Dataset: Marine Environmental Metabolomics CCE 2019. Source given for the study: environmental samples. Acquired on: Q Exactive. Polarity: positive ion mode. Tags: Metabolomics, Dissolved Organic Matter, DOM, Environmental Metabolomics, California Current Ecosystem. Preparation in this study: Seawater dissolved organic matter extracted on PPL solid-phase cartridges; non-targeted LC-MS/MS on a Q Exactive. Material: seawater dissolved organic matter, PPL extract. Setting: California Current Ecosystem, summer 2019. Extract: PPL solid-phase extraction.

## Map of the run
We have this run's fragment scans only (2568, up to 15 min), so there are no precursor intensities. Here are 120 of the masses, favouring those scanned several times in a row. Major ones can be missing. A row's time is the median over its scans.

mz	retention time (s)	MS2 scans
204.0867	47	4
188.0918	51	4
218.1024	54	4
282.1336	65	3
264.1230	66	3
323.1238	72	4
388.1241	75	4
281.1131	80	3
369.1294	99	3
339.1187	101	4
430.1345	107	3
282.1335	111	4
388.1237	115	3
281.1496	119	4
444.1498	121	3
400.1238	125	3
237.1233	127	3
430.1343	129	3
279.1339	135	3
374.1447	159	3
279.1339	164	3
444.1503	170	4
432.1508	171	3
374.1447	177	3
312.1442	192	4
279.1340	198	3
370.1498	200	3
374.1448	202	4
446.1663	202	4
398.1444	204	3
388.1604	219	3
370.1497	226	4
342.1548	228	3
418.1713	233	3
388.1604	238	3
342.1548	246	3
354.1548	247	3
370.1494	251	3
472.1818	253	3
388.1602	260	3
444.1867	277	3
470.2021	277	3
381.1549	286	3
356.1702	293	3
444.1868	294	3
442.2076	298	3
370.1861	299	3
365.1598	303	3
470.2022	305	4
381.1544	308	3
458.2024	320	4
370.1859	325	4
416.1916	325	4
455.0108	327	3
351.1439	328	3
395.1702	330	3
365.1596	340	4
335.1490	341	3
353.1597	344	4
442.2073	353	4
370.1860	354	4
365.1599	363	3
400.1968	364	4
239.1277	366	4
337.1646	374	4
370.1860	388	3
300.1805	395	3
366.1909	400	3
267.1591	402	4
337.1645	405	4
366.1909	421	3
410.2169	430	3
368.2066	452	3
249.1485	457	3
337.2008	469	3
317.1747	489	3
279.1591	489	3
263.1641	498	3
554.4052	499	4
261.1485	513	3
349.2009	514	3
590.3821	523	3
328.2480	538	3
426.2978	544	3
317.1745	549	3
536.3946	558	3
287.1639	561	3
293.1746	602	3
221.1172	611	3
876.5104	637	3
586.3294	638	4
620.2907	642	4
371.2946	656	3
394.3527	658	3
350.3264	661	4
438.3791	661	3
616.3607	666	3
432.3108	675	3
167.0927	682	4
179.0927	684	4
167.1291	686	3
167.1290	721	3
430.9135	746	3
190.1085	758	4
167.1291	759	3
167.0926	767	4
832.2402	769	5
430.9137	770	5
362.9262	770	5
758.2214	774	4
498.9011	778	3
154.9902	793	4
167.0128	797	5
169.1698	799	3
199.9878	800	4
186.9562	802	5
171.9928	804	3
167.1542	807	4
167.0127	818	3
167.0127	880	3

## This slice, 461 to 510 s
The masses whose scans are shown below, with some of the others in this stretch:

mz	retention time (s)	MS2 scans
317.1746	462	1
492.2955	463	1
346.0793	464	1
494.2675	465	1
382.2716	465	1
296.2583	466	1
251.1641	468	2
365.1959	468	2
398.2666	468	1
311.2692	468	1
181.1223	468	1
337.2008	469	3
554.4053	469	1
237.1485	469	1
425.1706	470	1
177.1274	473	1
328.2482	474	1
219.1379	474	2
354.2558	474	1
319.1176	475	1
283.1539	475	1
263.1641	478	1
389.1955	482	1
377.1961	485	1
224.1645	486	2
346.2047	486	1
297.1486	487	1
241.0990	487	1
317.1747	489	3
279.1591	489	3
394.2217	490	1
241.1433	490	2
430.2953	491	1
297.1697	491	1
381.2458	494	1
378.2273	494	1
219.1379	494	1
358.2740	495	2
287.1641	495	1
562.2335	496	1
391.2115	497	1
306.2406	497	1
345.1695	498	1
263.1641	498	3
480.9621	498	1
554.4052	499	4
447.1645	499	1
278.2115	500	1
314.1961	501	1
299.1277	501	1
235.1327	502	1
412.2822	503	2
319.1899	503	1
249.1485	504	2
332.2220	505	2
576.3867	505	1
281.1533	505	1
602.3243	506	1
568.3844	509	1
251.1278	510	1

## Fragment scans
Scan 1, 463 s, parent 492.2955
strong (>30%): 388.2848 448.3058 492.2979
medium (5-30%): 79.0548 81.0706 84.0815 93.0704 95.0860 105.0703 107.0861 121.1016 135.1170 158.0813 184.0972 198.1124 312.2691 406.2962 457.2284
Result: Ion formula C27H42NO7+; adduct and structure open. Estimated probability 0.97.
Fragment ions:
  79.0548: C6H7+
  81.0706: C6H9+
  84.0815: C5H10N+
  93.0704: C7H9+
  95.0860: C7H11+
  105.0703: C8H9+
  107.0861: C8H11+
  135.1170: C10H15+
  158.0813: C7H12NO3+
  184.0972: C9H14NO3+
  198.1124: C10H16NO3+
  312.2691: C22H34N+
  388.2848: C24H38NO3+
  406.2962: C24H40NO4+
  448.3058: C26H42NO5+
  492.2979: precursor

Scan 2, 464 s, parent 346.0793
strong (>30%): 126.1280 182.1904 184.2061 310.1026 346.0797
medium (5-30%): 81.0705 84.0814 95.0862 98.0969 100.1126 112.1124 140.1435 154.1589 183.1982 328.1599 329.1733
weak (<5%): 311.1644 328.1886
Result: Mass differences fit HCl to 310.1026. Small ions: 140.1435 C9H18N+, 126.1280 C8H16N+, 112.1124 C7H14N+, 100.1126 C6H14N+, 98.0969 C6H12N+, 95.0862 C7H11+, 84.0814 C5H10N+, 81.0705 C6H9+. Possible markers: 84.0814 (lysine or pipecolate immonium). Formula: undetermined. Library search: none.

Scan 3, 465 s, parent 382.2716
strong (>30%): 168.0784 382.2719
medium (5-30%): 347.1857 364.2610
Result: Mass differences fit H2O to 364.2610. Tentative formulas, best first: C18H41NO5P+ 0.87; C23H37NNaO2+ 0.12. Top candidate: [M+H]+ of C18H40NO5P. Assuming C18H41NO5P+: fragment formulas: 364.2610 C18H39NO4P+, 168.0784 C5H15NO3P+. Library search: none.

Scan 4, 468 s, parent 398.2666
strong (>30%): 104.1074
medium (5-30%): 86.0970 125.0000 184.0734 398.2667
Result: A weak lead: LPC O-10:0, C18H40NO6P, [M+H]+. Estimated probability 0.57.
Fragment ions:
  86.0970: C5H12N+
  104.1074: C5H14NO+
  125.0000: C2H6O4P+
  184.0734: C5H15NO4P+
  398.2667: precursor

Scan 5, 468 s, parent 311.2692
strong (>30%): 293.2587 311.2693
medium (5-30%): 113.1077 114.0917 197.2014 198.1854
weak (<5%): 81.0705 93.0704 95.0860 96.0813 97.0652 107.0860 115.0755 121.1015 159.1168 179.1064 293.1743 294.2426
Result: Ion formula C18H35N2O2+; adduct and structure open. Estimated probability 0.97.
Candidates for C18H34N2O2 [M+H]+, with the chance of each:
  0.43 1,8-diazacycloicosane-2,9-dione, O=C1CCCCCCCCCCCNC(=O)CCCCCN1
  0.57 something else
Fragment ions:
  81.0705: C6H9+
  93.0704: C7H9+
  95.0860: C7H11+
  96.0813: C6H10N+
  97.0652: C6H9O+
  107.0860: C8H11+
  113.1077: C6H13N2+
  114.0917: C6H12NO+
  115.0755: C6H11O2+
  197.2014: C12H25N2+
  198.1854: C12H24NO+
  293.2587: C18H33N2O+
  294.2426: C18H32NO2+
  311.2693: precursor

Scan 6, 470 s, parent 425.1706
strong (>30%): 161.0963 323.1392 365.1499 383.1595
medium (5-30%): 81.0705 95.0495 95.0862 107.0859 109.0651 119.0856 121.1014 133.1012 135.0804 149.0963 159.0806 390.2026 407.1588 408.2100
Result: Likely formula C23H24N2O6 ([M+H]+, ion C23H25N2O6+). Estimated probability 0.81.
Fragment ions:
  81.0705: C6H9+
  95.0495: C6H7O+
  95.0862: C7H11+
  107.0859: C8H11+
  109.0651: C7H9O+
  119.0856: C9H11+
  135.0804: C9H11O+
  149.0963: C10H13O+
  159.0806: C11H11O+
  323.1392: C19H19N2O3+
  365.1499: C21H21N2O4+

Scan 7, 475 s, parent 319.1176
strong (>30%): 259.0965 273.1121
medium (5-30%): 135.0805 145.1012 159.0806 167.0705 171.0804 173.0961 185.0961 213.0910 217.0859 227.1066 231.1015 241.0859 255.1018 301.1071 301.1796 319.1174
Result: Ion formula C17H19O6+; adduct and structure open. Estimated probability 1.00.
Fragment ions:
  135.0805: C9H11O+
  159.0806: C11H11O+
  167.0705: C9H11O3+
  171.0804: C12H11O+
  173.0961: C12H13O+
  185.0961: C13H13O+
  213.0910: C14H13O2+
  217.0859: C13H13O3+
  227.1066: C15H15O2+
  231.1015: C14H15O3+
  241.0859: C15H13O3+
  255.1018: C16H15O3+
  259.0965: C15H15O4+
  273.1121: C16H17O4+
  301.1071: C17H17O5+
  319.1174: precursor

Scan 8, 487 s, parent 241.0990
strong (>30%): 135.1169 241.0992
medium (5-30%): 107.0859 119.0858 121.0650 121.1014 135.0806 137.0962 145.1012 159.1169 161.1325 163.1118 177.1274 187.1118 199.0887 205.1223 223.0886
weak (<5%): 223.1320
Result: Ion formula C13H18ClO2+; adduct and structure open. Estimated probability 0.99.
Fragment ions:
  107.0859: C8H11+
  119.0858: C9H11+
  121.0650: C8H9O+
  135.0806: C9H11O+
  135.1169: C10H15+
  137.0962: C9H13O+
  161.1325: C12H17+
  163.1118: C11H15O+
  177.1274: C12H17O+
  187.1118: C13H15O+
  199.0887: C11H16ClO+
  205.1223: C13H17O2+
  223.0886: C13H16ClO+
  241.0992: precursor

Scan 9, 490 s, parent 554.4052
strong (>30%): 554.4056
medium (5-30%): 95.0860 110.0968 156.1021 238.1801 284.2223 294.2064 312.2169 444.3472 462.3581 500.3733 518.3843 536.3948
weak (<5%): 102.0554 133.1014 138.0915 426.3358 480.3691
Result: Likely formula C31H55NO7 ([M+H]+, ion C31H56NO7+). Estimated probability 0.89.
Fragment ions:
  95.0860: C7H11+
  102.0554: C4H8NO2+
  110.0968: C7H12N+
  138.0915: C8H12NO+
  156.1021: C8H14NO2+
  238.1801: C14H24NO2+
  284.2223: C16H30NO3+
  294.2064: C17H28NO3+
  312.2169: C17H30NO4+
  444.3472: C28H46NO3+
  462.3581: C28H48NO4+
  480.3691: C28H50NO5+
  500.3733: C31H50NO4+
  518.3843: C31H52NO5+
  536.3948: C31H54NO6+
  554.4056: precursor

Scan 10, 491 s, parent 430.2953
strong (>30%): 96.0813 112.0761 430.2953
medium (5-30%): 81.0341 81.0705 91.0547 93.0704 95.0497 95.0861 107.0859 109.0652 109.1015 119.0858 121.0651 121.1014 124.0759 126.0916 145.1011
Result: Ion formula C26H40NO4+; adduct and structure open. Estimated probability 1.00.
Fragment ions:
  81.0341: C5H5O+
  81.0705: C6H9+
  91.0547: C7H7+
  93.0704: C7H9+
  95.0497: C6H7O+
  95.0861: C7H11+
  96.0813: C6H10N+
  107.0859: C8H11+
  109.0652: C7H9O+
  109.1015: C8H13+
  112.0761: C6H10NO+
  119.0858: C9H11+
  121.0651: C8H9O+
  124.0759: C7H10NO+
  126.0916: C7H12NO+
  430.2953: precursor

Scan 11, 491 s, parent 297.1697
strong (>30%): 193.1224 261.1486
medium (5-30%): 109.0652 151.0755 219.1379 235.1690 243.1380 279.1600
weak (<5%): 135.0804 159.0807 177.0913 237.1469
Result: Likely formula C16H24O5 ([M+H]+, ion C16H25O5+). Estimated probability 0.71.
Fragment ions:
  109.0652: C7H9O+
  135.0804: C9H11O+
  151.0755: C9H11O2+
  159.0807: C11H11O+
  177.0913: C11H13O2+
  193.1224: C12H17O2+
  219.1379: C14H19O2+
  235.1690: C15H23O2+
  243.1380: C16H19O2+
  261.1486: C16H21O3+
  279.1600: C16H23O4+

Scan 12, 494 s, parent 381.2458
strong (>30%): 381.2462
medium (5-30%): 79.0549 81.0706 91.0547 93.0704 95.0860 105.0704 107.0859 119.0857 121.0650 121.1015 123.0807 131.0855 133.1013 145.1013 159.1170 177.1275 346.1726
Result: The ion is best explained as C22H37O3S+.
Fragment ions:
  79.0549: C6H7+
  81.0706: C6H9+
  91.0547: C7H7+
  93.0704: C7H9+
  95.0860: C7H11+
  105.0704: C8H9+
  107.0859: C8H11+
  119.0857: C9H11+
  121.0650: C8H9O+
  123.0807: C8H11O+
  131.0855: C10H11+
  177.1275: C12H17O+
  381.2462: precursor

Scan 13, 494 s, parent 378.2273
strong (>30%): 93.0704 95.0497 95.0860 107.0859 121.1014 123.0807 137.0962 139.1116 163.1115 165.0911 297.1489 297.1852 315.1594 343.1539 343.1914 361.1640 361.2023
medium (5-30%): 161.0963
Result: Likely formula C21H28O5 ([M+NH4]+, ion C21H32NO5+). Estimated probability 0.96.
Fragment ions:
  93.0704: C7H9+
  95.0497: C6H7O+
  95.0860: C7H11+
  107.0859: C8H11+
  123.0807: C8H11O+
  137.0962: C9H13O+
  139.1116: C9H15O+
  163.1115: C11H15O+
  165.0911: C10H13O2+
  297.1489: C19H21O3+
  297.1852: C20H25O2+
  315.1594: C19H23O4+
  343.1914: C21H27O4+
  361.2023: C21H29O5+

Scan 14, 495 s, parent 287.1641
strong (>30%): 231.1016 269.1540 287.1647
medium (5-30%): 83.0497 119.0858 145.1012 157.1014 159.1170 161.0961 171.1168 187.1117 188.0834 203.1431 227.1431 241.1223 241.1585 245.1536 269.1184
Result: Ion formula C18H23O3+; adduct and structure open. Estimated probability 0.99.
Fragment ions:
  83.0497: C5H7O+
  119.0858: C9H11+
  171.1168: C13H15+
  187.1117: C13H15O+
  188.0834: C12H12O2+•
  203.1431: C14H19O+
  227.1431: C16H19O+
  231.1016: C14H15O3+
  241.1223: C16H17O2+
  241.1585: C17H21O+
  245.1536: C16H21O2+
  269.1540: C18H21O2+
  287.1647: precursor

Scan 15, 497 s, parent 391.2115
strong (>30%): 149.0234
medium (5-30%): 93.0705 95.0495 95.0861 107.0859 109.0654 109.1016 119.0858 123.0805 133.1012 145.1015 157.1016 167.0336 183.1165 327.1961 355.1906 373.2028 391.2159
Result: Ion formula C22H31O6+; adduct and structure open. Estimated probability 1.00.
Fragment ions:
  93.0705: C7H9+
  95.0495: C6H7O+
  95.0861: C7H11+
  107.0859: C8H11+
  109.0654: C7H9O+
  109.1016: C8H13+
  119.0858: C9H11+
  123.0805: C8H11O+
  149.0234: C8H5O3+
  167.0336: C8H7O4+
  183.1165: C14H15+
  327.1961: C21H27O3+
  355.1906: C22H27O4+
  373.2028: C22H29O5+
  391.2159: precursor

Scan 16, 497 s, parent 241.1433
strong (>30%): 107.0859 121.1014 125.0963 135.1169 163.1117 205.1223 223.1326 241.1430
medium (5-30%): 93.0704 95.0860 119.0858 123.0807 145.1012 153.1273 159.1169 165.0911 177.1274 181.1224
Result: Likely formula C13H20O4 ([M+H]+, ion C13H21O4+). Estimated probability 0.96.
Fragment ions:
  93.0704: C7H9+
  95.0860: C7H11+
  107.0859: C8H11+
  119.0858: C9H11+
  123.0807: C8H11O+
  125.0963: C8H13O+
  135.1169: C10H15+
  153.1273: C10H17O+
  163.1117: C11H15O+
  165.0911: C10H13O2+
  177.1274: C12H17O+
  181.1224: C11H17O2+
  205.1223: C13H17O2+
  223.1326: C13H19O3+
  241.1430: precursor

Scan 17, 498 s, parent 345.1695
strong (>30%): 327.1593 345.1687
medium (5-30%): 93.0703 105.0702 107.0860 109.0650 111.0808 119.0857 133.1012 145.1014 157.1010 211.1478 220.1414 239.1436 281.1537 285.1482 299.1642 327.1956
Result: Ion formula C20H25O5+; adduct and structure open. Estimated probability 1.00.
Fragment ions:
  93.0703: C7H9+
  105.0702: C8H9+
  107.0860: C8H11+
  109.0650: C7H9O+
  111.0808: C7H11O+
  119.0857: C9H11+
  211.1478: C16H19+
  239.1436: C17H19O+
  281.1537: C19H21O2+
  285.1482: C18H21O3+
  299.1642: C19H23O3+
  327.1593: C20H23O4+
  345.1687: precursor

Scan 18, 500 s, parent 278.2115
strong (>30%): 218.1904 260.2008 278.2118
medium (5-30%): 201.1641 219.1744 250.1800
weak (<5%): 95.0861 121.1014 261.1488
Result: Ion formula C17H28NO2+; adduct and structure open. Estimated probability 1.00.
Fragment ions:
  95.0861: C7H11+
  201.1641: C15H21+
  218.1904: C15H24N+
  219.1744: C15H23O+
  250.1800: C15H24NO2+
  260.2008: C17H26NO+
  278.2118: precursor

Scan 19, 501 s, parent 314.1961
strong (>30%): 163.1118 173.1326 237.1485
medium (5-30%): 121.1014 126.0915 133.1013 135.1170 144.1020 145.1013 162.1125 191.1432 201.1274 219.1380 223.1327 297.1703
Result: Ion formula C16H28NO5+; adduct and structure open. Estimated probability 1.00.
Fragment ions:
  135.1170: C10H15+
  162.1125: C7H16NO3+
  163.1118: C11H15O+
  173.1326: C13H17+
  191.1432: C13H19O+
  201.1274: C14H17O+
  219.1380: C14H19O2+
  223.1327: C13H19O3+
  237.1485: C14H21O3+
  297.1703: C16H25O5+

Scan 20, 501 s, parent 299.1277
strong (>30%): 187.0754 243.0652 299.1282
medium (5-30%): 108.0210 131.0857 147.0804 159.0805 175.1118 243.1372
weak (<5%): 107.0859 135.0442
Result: Ion formula C18H19O4+; adduct and structure open. Estimated probability 1.00.
Fragment ions:
  107.0859: C8H11+
  131.0857: C10H11+
  135.0442: C8H7O2+
  147.0804: C10H11O+
  159.0805: C11H11O+
  175.1118: C12H15O+
  187.0754: C12H11O2+
  243.0652: C14H11O4+
  299.1282: precursor

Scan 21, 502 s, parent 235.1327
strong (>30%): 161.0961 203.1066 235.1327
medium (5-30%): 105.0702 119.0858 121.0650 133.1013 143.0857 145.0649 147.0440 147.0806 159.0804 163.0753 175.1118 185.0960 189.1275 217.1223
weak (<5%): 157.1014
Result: Ion formula C14H19O3+; adduct and structure open. Estimated probability 1.00.
Fragment ions:
  105.0702: C8H9+
  119.0858: C9H11+
  121.0650: C8H9O+
  143.0857: C11H11+
  145.0649: C10H9O+
  147.0440: C9H7O2+
  147.0806: C10H11O+
  159.0804: C11H11O+
  163.0753: C10H11O2+
  175.1118: C12H15O+
  185.0960: C13H13O+
  189.1275: C13H17O+
  203.1066: C13H15O2+
  217.1223: C14H17O2+
  235.1327: precursor

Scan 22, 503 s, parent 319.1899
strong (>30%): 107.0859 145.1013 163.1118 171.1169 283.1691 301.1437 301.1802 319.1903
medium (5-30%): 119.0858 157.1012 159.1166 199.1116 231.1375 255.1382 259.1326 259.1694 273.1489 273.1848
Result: Ion formula C19H27O4+; adduct and structure open. Estimated probability 1.00.
Fragment ions:
  107.0859: C8H11+
  119.0858: C9H11+
  163.1118: C11H15O+
  171.1169: C13H15+
  199.1116: C14H15O+
  255.1382: C17H19O2+
  259.1326: C16H19O3+
  259.1694: C17H23O2+
  273.1489: C17H21O3+
  273.1848: C18H25O2+
  283.1691: C19H23O2+
  301.1802: C19H25O3+
  319.1903: precursor

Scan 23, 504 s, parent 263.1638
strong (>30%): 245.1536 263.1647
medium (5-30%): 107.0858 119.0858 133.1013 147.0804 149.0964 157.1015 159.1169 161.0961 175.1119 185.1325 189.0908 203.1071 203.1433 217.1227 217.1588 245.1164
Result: Ion formula C16H23O3+; adduct and structure open. Estimated probability 1.00.
Fragment ions:
  107.0858: C8H11+
  119.0858: C9H11+
  147.0804: C10H11O+
  149.0964: C10H13O+
  175.1119: C12H15O+
  185.1325: C14H17+
  189.0908: C12H13O2+
  203.1071: C13H15O2+
  203.1433: C14H19O+
  217.1227: C14H17O2+
  217.1588: C15H21O+
  245.1536: C16H21O2+
  263.1647: precursor

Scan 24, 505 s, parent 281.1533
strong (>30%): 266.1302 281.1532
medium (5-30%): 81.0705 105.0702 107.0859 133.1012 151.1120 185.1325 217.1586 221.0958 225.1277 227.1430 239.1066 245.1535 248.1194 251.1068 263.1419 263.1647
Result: Ion formula C19H21O2+; adduct and structure open. Estimated probability 1.00.
Fragment ions:
  81.0705: C6H9+
  105.0702: C8H9+
  107.0859: C8H11+
  151.1120: C10H15O+
  185.1325: C14H17+
  221.0958: C16H13O+
  225.1277: C16H17O+
  227.1430: C16H19O+
  239.1066: C16H15O2+
  248.1194: C18H16O+•
  251.1068: C17H15O2+
  266.1302: C18H18O2+•
  281.1532: precursor

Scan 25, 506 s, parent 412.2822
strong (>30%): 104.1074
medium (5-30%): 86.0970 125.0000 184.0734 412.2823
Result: Likely formula C19H42NO6P ([M+H]+, ion C19H43NO6P+). Estimated probability 0.97. Class: Glycerophospholipids.
Fragment ions:
  86.0970: C5H12N+
  104.1074: C5H14NO+
  125.0000: C2H6O4P+
  184.0734: C5H15NO4P+
  412.2823: precursor

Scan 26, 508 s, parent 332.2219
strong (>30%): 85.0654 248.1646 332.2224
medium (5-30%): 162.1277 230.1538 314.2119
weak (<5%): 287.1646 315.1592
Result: Ion formula C20H30NO3+; adduct and structure open. Estimated probability 1.00.
Fragment ions:
  85.0654: C5H9O+
  162.1277: C11H16N+
  230.1538: C15H20NO+
  248.1646: C15H22NO2+
  287.1646: C18H23O3+
  314.2119: C20H28NO2+
  332.2224: precursor

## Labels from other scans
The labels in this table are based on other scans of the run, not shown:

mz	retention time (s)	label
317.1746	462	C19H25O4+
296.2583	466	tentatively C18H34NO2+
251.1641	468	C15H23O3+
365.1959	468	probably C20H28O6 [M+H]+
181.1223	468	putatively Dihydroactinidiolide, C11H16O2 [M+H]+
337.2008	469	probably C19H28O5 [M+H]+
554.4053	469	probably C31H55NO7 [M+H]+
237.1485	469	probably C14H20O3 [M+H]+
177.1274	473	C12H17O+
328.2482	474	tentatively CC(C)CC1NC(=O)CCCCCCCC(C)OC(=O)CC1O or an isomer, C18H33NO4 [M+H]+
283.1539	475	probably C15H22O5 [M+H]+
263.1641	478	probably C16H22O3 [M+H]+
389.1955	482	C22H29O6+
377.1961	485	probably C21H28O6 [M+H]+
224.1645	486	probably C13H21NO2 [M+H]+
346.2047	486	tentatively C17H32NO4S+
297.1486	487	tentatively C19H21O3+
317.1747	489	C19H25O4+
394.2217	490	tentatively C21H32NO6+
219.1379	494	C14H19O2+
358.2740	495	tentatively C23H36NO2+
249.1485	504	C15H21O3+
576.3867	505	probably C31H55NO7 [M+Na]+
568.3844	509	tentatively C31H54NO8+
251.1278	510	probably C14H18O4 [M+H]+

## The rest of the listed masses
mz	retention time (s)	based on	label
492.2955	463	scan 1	C27H42NO7+
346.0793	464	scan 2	no label
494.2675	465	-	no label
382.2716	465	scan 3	no label
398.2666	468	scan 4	tentatively LPC O-10:0, C18H40NO6P [M+H]+, often an added standard
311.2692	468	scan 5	C18H35N2O2+
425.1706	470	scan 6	probably C23H24N2O6 [M+H]+
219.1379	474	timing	probably [M+H-H2O]+ of the molecule that gives 237.1485 (C14H20O3)
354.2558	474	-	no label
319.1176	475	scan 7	C17H19O6+
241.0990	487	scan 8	C13H18ClO2+
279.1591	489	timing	probably [M+H-H2O]+ of the molecule that gives 297.1697 (C16H24O5)
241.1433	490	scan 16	probably C13H20O4 [M+H]+
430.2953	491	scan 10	C26H40NO4+
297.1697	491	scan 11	probably C16H24O5 [M+H]+
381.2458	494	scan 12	C22H37O3S+
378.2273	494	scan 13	probably C21H28O5 [M+NH4]+
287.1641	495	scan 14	C18H23O3+
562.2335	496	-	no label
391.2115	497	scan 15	C22H31O6+
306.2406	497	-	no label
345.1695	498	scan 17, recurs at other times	C20H25O5+ (perhaps background, or a peak's tail)
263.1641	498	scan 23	C16H23O3+
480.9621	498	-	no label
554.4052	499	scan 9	probably C31H55NO7 [M+H]+
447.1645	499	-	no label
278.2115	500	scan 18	C17H28NO2+
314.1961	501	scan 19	C16H28NO5+
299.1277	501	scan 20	C18H19O4+
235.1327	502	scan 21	C14H19O3+
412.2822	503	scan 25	probably C19H42NO6P [M+H]+
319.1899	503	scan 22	C19H27O4+
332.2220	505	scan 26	C20H30NO3+
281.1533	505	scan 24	C19H21O2+
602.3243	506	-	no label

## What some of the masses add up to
- At 469 s, 2 masses probably come from one molecule, C14H20O3: 237.1485 [M+H]+ and 219.1379 [M+H-H2O]+.
- At 491 s, 2 masses probably come from one molecule, C16H24O5: 297.1697 [M+H]+ and 279.1591 [M+H-H2O]+.